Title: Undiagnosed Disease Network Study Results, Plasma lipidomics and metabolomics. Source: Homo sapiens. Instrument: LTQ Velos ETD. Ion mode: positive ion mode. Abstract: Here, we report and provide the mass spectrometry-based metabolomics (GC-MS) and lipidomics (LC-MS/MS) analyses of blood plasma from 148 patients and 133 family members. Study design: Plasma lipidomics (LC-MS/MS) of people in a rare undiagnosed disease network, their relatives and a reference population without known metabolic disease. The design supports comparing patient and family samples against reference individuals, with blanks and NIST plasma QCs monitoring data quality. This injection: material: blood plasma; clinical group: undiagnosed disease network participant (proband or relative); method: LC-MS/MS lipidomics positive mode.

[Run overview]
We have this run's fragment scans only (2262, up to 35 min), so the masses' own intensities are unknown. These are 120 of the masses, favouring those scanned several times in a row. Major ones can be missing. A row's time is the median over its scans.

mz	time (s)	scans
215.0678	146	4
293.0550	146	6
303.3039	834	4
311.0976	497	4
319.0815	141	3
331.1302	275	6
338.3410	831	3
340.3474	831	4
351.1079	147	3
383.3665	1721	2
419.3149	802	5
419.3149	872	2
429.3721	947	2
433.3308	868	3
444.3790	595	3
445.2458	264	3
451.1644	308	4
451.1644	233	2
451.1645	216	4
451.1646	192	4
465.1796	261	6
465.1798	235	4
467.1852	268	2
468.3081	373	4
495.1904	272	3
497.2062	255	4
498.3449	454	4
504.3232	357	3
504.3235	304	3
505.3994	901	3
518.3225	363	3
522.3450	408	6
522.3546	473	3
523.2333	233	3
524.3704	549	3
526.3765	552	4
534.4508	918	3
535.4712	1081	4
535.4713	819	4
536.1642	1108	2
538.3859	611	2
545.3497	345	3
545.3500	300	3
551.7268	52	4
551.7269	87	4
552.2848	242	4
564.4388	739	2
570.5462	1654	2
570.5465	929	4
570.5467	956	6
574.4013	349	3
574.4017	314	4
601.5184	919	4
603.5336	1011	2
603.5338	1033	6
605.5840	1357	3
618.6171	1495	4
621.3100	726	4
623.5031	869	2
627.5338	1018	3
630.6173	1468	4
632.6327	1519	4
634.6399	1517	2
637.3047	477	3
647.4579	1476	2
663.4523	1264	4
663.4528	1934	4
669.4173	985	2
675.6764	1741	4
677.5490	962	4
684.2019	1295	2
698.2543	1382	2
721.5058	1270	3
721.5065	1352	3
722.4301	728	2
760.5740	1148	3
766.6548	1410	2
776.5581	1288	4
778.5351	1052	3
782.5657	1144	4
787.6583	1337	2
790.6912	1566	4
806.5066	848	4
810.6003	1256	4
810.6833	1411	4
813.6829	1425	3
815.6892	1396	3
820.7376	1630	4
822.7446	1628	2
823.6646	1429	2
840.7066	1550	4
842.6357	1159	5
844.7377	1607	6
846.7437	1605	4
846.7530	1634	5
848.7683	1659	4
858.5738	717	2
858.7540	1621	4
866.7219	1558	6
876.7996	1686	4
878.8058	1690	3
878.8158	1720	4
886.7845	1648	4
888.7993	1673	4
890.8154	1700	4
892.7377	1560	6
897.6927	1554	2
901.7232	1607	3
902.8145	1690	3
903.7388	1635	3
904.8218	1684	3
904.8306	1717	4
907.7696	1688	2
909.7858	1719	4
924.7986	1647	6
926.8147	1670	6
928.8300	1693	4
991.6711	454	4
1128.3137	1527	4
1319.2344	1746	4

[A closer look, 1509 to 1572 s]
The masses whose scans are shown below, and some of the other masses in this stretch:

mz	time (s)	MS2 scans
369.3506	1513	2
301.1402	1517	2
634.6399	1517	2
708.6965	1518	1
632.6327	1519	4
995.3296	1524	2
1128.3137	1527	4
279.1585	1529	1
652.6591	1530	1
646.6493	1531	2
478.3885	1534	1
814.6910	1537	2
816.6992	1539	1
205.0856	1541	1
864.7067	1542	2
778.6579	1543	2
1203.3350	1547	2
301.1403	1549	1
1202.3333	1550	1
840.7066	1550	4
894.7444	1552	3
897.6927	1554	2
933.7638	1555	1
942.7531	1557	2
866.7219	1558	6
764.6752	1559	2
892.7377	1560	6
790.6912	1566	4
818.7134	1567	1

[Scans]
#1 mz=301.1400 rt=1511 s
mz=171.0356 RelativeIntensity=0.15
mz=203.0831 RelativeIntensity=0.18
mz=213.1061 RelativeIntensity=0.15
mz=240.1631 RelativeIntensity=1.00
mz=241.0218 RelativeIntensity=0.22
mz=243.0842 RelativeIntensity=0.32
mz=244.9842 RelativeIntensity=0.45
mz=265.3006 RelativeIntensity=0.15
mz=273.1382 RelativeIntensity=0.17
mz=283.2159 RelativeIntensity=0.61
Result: Tentative composition C16H22NaO4+. A better scan would help confirm this.

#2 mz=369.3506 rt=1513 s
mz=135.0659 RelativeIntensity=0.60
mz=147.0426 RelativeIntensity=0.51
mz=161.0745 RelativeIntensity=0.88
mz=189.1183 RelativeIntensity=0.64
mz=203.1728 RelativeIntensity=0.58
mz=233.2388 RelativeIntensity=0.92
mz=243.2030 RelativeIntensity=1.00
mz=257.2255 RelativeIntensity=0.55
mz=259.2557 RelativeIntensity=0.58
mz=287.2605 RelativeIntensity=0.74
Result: Tentative composition C27H45+. A better scan would help confirm this. Some main peaks are unassigned, so the spectrum may be mixed.

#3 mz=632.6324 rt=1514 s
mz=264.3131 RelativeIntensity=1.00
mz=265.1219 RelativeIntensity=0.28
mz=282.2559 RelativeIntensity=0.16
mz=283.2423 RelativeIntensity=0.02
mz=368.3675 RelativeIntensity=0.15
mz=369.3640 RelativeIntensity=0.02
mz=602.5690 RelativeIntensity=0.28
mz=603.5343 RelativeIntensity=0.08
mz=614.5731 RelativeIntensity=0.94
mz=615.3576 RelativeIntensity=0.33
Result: The ion is C42H82NO2+. A better scan would help confirm this. Some main peaks are unassigned, so the spectrum may be mixed.

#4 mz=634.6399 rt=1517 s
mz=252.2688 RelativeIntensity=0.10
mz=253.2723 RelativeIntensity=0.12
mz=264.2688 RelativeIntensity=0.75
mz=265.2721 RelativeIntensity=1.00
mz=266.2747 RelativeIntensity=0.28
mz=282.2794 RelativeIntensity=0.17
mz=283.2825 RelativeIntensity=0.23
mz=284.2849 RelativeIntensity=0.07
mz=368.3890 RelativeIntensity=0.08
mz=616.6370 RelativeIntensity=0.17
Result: Tentative composition C42H82NO2+. What was isolated is the M+2 isotope of that ion.

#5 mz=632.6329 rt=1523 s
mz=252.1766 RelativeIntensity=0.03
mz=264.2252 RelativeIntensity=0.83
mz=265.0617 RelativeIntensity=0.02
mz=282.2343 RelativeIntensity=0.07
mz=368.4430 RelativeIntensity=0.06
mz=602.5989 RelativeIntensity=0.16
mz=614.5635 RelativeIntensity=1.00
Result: Tentative composition C42H82NO2+. This ion alone may not settle the call. Some main peaks are unassigned, so the spectrum may be mixed.

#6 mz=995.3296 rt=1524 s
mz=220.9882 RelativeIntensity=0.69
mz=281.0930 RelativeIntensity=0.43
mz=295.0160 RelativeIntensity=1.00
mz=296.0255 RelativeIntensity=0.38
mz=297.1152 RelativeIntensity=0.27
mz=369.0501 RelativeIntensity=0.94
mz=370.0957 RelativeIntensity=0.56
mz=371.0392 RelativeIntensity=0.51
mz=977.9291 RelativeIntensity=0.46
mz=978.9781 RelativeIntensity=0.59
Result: Reads as siloxane background ion. A better scan would help confirm this. (p = 0.93)

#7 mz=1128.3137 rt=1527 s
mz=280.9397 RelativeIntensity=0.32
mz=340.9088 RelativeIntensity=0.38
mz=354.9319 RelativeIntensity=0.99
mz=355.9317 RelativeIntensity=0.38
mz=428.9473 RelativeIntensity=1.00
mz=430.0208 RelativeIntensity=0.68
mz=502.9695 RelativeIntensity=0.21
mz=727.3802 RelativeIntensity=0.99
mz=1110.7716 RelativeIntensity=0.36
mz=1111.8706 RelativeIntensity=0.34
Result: Reads as siloxane background ion. A better scan would help confirm this. (p = 0.93)

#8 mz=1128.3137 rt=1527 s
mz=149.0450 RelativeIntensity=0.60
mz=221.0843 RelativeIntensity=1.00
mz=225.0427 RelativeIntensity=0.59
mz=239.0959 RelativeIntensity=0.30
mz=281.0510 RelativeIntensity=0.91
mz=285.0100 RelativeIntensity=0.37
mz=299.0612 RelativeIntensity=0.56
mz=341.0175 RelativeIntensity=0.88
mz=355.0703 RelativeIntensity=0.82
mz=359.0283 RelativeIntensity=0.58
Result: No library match. Formula: undetermined.

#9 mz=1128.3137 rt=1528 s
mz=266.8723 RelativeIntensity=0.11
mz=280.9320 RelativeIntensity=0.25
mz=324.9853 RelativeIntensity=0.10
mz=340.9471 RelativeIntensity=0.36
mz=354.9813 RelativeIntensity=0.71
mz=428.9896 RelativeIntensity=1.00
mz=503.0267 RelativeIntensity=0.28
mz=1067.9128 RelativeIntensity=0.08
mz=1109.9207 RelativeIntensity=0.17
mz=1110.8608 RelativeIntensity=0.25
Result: Reads as siloxane background ion. A better scan would help confirm this. (p = 0.93)

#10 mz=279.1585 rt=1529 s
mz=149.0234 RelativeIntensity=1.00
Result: Ion C16H23O4+, likely [M+H]+ of C16H22O4; structure open. (p = 0.81). Likely class: Benzene and substituted derivatives.
Possible structures for C16H22O4 [M+H]+ (probability): Dibutyl phthalate, CCCCOC(=O)c1ccccc1C(=O)OCCCC 0.27; Diisobutyl phthalate, CC(C)COC(=O)c1ccccc1C(=O)OCC(C)C 0.07; Octyl hydrogen phthalate, CCCCCCCCOC(=O)c1ccccc1C(=O)O 0.06; something else 0.60
Peak formulas, by exact mass: 149.0234 = C8H5O3+

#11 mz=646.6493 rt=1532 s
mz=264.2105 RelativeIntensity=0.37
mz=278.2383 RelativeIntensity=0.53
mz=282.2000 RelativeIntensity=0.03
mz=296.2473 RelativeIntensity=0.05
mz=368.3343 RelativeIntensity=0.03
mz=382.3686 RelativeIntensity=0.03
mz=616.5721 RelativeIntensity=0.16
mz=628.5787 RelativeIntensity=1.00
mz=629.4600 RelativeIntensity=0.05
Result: The ion is C43H84NO2+. A better scan would help confirm this. Some main peaks are unassigned, so the spectrum may be mixed.

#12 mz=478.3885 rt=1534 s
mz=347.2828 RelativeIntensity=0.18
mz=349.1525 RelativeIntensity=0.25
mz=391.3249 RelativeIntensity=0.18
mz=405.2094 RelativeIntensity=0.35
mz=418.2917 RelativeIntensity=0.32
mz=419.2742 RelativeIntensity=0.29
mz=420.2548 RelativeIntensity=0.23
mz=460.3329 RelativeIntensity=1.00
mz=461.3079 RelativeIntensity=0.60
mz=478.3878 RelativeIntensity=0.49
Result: Tentative composition C29H52NO4+. Some main peaks are unassigned, so the spectrum may be mixed.

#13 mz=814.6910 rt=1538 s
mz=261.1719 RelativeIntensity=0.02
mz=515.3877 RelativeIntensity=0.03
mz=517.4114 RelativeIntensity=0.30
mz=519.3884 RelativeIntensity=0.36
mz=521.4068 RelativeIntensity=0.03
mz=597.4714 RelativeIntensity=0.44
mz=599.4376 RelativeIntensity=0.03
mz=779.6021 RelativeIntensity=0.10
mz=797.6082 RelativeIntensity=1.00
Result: The ion is C51H92NO6+. A better scan would help confirm this. Some main peaks are unassigned, so the spectrum may be mixed.

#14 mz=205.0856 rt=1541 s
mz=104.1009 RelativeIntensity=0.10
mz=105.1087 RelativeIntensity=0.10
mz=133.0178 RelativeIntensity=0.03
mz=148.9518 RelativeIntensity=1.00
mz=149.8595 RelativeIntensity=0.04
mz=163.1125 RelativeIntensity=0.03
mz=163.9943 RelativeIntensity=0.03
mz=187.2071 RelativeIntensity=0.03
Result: Tentative composition C12H13O3+. A better scan would help confirm this. Some main peaks are unassigned, so the spectrum may be mixed.

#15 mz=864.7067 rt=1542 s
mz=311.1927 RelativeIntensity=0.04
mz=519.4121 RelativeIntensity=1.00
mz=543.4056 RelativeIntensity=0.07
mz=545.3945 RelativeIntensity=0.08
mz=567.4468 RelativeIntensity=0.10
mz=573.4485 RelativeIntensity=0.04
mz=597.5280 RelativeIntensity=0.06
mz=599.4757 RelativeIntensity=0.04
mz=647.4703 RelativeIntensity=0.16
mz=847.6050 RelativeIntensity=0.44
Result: Tentative composition C55H94NO6+.

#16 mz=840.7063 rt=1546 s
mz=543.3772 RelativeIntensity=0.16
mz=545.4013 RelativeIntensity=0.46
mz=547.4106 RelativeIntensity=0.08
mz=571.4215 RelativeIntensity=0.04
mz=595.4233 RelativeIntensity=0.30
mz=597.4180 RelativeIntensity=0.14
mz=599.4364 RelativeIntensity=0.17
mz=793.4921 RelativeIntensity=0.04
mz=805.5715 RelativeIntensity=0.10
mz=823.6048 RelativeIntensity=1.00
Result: Tentative composition C53H94NO6+. A better scan would help confirm this. Some main peaks are unassigned, so the spectrum may be mixed.

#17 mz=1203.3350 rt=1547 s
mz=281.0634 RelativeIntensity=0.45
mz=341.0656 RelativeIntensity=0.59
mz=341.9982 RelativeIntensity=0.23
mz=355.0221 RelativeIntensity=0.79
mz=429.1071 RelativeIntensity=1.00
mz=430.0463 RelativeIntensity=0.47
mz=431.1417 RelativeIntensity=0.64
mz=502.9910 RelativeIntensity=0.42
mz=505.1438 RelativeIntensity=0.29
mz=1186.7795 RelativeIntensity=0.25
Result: Reads as siloxane background ion. A better scan would help confirm this. (p = 0.93)

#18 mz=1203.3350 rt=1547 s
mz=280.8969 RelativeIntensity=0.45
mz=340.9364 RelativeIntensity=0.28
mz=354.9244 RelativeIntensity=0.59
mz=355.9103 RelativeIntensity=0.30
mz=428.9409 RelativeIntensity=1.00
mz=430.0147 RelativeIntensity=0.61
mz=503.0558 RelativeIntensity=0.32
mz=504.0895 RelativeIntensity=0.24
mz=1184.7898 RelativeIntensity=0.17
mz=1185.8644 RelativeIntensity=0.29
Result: Reads as siloxane background ion. A better scan would help confirm this. (p = 0.93)

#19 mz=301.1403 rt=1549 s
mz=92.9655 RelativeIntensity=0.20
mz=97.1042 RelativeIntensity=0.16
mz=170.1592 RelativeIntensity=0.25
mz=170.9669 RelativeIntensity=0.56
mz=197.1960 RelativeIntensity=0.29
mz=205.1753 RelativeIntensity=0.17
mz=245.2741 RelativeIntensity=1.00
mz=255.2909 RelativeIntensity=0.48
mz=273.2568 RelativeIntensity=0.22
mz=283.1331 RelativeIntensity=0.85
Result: Tentative composition C16H22NaO4+. A better scan would help confirm this.

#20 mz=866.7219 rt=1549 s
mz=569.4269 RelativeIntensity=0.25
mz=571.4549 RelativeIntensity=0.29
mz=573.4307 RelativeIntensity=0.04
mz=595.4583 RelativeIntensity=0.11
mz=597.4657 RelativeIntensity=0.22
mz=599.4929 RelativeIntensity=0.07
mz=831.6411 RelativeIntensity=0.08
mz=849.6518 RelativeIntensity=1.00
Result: Tentative composition C55H96NO6+. A better scan would help confirm this. Some main peaks are unassigned, so the spectrum may be mixed.

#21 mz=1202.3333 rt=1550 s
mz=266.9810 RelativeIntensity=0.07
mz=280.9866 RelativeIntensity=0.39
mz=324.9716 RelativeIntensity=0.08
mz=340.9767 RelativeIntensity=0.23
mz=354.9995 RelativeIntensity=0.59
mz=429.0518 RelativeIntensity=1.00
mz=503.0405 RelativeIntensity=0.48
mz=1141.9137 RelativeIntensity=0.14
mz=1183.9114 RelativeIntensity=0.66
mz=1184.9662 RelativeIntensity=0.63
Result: Reads as siloxane background ion. A better scan would help confirm this. (p = 0.93)

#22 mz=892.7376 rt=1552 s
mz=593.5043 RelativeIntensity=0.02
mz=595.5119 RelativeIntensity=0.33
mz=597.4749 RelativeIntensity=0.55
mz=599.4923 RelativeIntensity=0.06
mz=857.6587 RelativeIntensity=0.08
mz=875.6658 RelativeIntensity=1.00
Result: The ion is C57H98NO6+. Some main peaks are unassigned, so the spectrum may be mixed.

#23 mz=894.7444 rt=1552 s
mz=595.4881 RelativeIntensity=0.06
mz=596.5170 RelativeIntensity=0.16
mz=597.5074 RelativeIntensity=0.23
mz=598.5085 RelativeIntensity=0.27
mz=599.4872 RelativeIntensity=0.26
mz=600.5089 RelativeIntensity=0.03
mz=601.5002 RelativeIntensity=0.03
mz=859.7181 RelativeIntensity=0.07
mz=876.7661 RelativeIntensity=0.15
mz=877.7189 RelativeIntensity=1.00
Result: The ion is C57H98NO6+. What was isolated is the M+2 isotope of that ion.

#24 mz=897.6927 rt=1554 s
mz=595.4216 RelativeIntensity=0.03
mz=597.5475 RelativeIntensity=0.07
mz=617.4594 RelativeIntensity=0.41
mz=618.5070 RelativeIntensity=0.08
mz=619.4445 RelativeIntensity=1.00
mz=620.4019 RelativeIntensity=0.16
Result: The ion is C57H94NaO6+. A better scan would help confirm this.

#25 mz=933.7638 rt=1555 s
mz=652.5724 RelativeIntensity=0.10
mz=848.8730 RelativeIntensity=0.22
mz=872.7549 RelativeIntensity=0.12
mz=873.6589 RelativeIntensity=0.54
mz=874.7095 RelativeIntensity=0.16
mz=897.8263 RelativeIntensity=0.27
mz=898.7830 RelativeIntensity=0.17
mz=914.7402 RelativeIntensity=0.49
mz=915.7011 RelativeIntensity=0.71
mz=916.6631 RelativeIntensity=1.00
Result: Tentative composition C59H101N2O6+. This ion alone may not settle the call.

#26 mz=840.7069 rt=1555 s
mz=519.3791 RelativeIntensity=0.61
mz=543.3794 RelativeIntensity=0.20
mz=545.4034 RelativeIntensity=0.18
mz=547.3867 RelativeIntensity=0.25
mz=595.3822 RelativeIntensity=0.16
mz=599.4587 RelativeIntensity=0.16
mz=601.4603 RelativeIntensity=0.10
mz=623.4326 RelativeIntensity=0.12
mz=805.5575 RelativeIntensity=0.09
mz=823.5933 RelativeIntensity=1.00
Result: Tentative composition C53H94NO6+. Some main peaks are unassigned, so the spectrum may be mixed.

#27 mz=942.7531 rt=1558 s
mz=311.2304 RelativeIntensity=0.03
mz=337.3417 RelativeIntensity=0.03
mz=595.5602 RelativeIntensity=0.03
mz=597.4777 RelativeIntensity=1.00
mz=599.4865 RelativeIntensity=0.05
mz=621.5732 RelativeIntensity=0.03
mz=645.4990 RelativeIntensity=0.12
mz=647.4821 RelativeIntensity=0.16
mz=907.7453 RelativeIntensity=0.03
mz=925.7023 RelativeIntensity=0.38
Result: Tentative composition C61H100NO6+. A better scan would help confirm this.

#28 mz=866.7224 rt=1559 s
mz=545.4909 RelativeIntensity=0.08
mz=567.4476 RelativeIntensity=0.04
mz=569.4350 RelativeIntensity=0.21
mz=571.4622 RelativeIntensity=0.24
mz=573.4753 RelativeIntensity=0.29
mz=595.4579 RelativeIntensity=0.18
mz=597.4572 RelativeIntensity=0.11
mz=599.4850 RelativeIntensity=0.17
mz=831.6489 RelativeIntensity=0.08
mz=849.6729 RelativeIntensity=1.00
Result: The ion is C55H96NO6+. A better scan would help confirm this. Some main peaks are unassigned, so the spectrum may be mixed.

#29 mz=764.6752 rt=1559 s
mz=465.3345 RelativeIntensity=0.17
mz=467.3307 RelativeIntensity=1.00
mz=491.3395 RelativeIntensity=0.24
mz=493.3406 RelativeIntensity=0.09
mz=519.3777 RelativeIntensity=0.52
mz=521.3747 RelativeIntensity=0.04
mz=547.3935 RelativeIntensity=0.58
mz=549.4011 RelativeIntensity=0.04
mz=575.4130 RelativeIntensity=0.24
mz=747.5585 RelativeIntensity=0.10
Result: Tentative composition C47H90NO6+. A better scan would help confirm this. Some main peaks are unassigned, so the spectrum may be mixed.

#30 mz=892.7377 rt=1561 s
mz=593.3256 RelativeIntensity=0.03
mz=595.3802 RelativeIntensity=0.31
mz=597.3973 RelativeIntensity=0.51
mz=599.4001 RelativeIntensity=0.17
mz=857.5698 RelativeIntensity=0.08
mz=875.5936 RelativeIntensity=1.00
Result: Tentative composition C57H98NO6+. A better scan would help confirm this. Some main peaks are unassigned, so the spectrum may be mixed.

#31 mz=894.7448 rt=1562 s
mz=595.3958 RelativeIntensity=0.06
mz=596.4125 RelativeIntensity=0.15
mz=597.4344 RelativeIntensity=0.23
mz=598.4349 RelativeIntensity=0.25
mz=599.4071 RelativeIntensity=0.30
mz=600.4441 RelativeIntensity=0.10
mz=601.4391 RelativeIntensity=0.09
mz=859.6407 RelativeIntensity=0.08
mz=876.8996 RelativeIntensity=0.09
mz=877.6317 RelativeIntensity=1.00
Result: Tentative composition C57H98NO6+. What was isolated is the M+2 isotope of that ion.

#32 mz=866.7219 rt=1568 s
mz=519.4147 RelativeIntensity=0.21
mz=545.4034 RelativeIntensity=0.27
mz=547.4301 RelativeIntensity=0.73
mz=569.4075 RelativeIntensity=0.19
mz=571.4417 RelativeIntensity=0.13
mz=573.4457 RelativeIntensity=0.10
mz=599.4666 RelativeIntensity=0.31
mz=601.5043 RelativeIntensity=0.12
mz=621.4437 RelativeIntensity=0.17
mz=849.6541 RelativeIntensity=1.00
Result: Tentative composition C55H96NO6+. Some main peaks are unassigned, so the spectrum may be mixed.

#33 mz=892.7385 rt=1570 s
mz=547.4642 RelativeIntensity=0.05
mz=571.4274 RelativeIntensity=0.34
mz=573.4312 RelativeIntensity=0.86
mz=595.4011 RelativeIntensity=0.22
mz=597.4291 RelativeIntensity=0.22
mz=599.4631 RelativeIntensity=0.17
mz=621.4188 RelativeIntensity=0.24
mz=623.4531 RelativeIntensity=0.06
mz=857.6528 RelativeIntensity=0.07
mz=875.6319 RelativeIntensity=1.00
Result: Tentative composition C57H98NO6+. Some main peaks are unassigned, so the spectrum may be mixed.

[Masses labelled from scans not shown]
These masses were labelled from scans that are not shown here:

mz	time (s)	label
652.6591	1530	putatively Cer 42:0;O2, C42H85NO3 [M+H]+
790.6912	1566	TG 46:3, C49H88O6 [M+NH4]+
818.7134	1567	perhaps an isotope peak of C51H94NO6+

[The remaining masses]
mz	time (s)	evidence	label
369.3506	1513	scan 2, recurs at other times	tentatively C27H45+ (the spectrum may be mixed) (perhaps background, or a peak's tail)
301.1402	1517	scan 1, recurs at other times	tentatively C16H22NaO4+ (perhaps background, or a peak's tail)
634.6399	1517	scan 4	perhaps an isotope peak of C42H82NO2+
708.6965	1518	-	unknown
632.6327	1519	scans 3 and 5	probably C42H82NO2+ (the spectrum may be mixed)
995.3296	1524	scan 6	probably a siloxane background ion
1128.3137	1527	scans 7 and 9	probably a siloxane background ion
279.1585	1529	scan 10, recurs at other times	probably C16H22O4 [M+H]+ (perhaps background, or a peak's tail)
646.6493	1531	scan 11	probably C43H84NO2+ (the spectrum may be mixed)
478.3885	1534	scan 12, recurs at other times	tentatively C29H52NO4+ (the spectrum may be mixed) (perhaps background, or a peak's tail)
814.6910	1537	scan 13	probably C51H92NO6+ (the spectrum may be mixed)
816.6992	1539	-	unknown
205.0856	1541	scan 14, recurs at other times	tentatively C12H13O3+ (the spectrum may be mixed) (perhaps background, or a peak's tail)
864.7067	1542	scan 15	tentatively C55H94NO6+
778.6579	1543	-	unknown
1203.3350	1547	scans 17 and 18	probably a siloxane background ion
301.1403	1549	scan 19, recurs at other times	tentatively C16H22NaO4+ (perhaps background, or a peak's tail)
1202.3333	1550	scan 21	probably a siloxane background ion
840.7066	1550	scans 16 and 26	tentatively C53H94NO6+ (the spectrum may be mixed)
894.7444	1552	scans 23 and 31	perhaps an isotope peak of C57H98NO6+
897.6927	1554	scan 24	probably C57H94NaO6+
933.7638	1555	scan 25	tentatively C59H101N2O6+
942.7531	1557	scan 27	tentatively C61H100NO6+
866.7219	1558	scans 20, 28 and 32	tentatively C55H96NO6+ (the spectrum may be mixed)
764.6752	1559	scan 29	tentatively C47H90NO6+ (the spectrum may be mixed)
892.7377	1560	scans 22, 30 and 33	probably C57H98NO6+ (the spectrum may be mixed)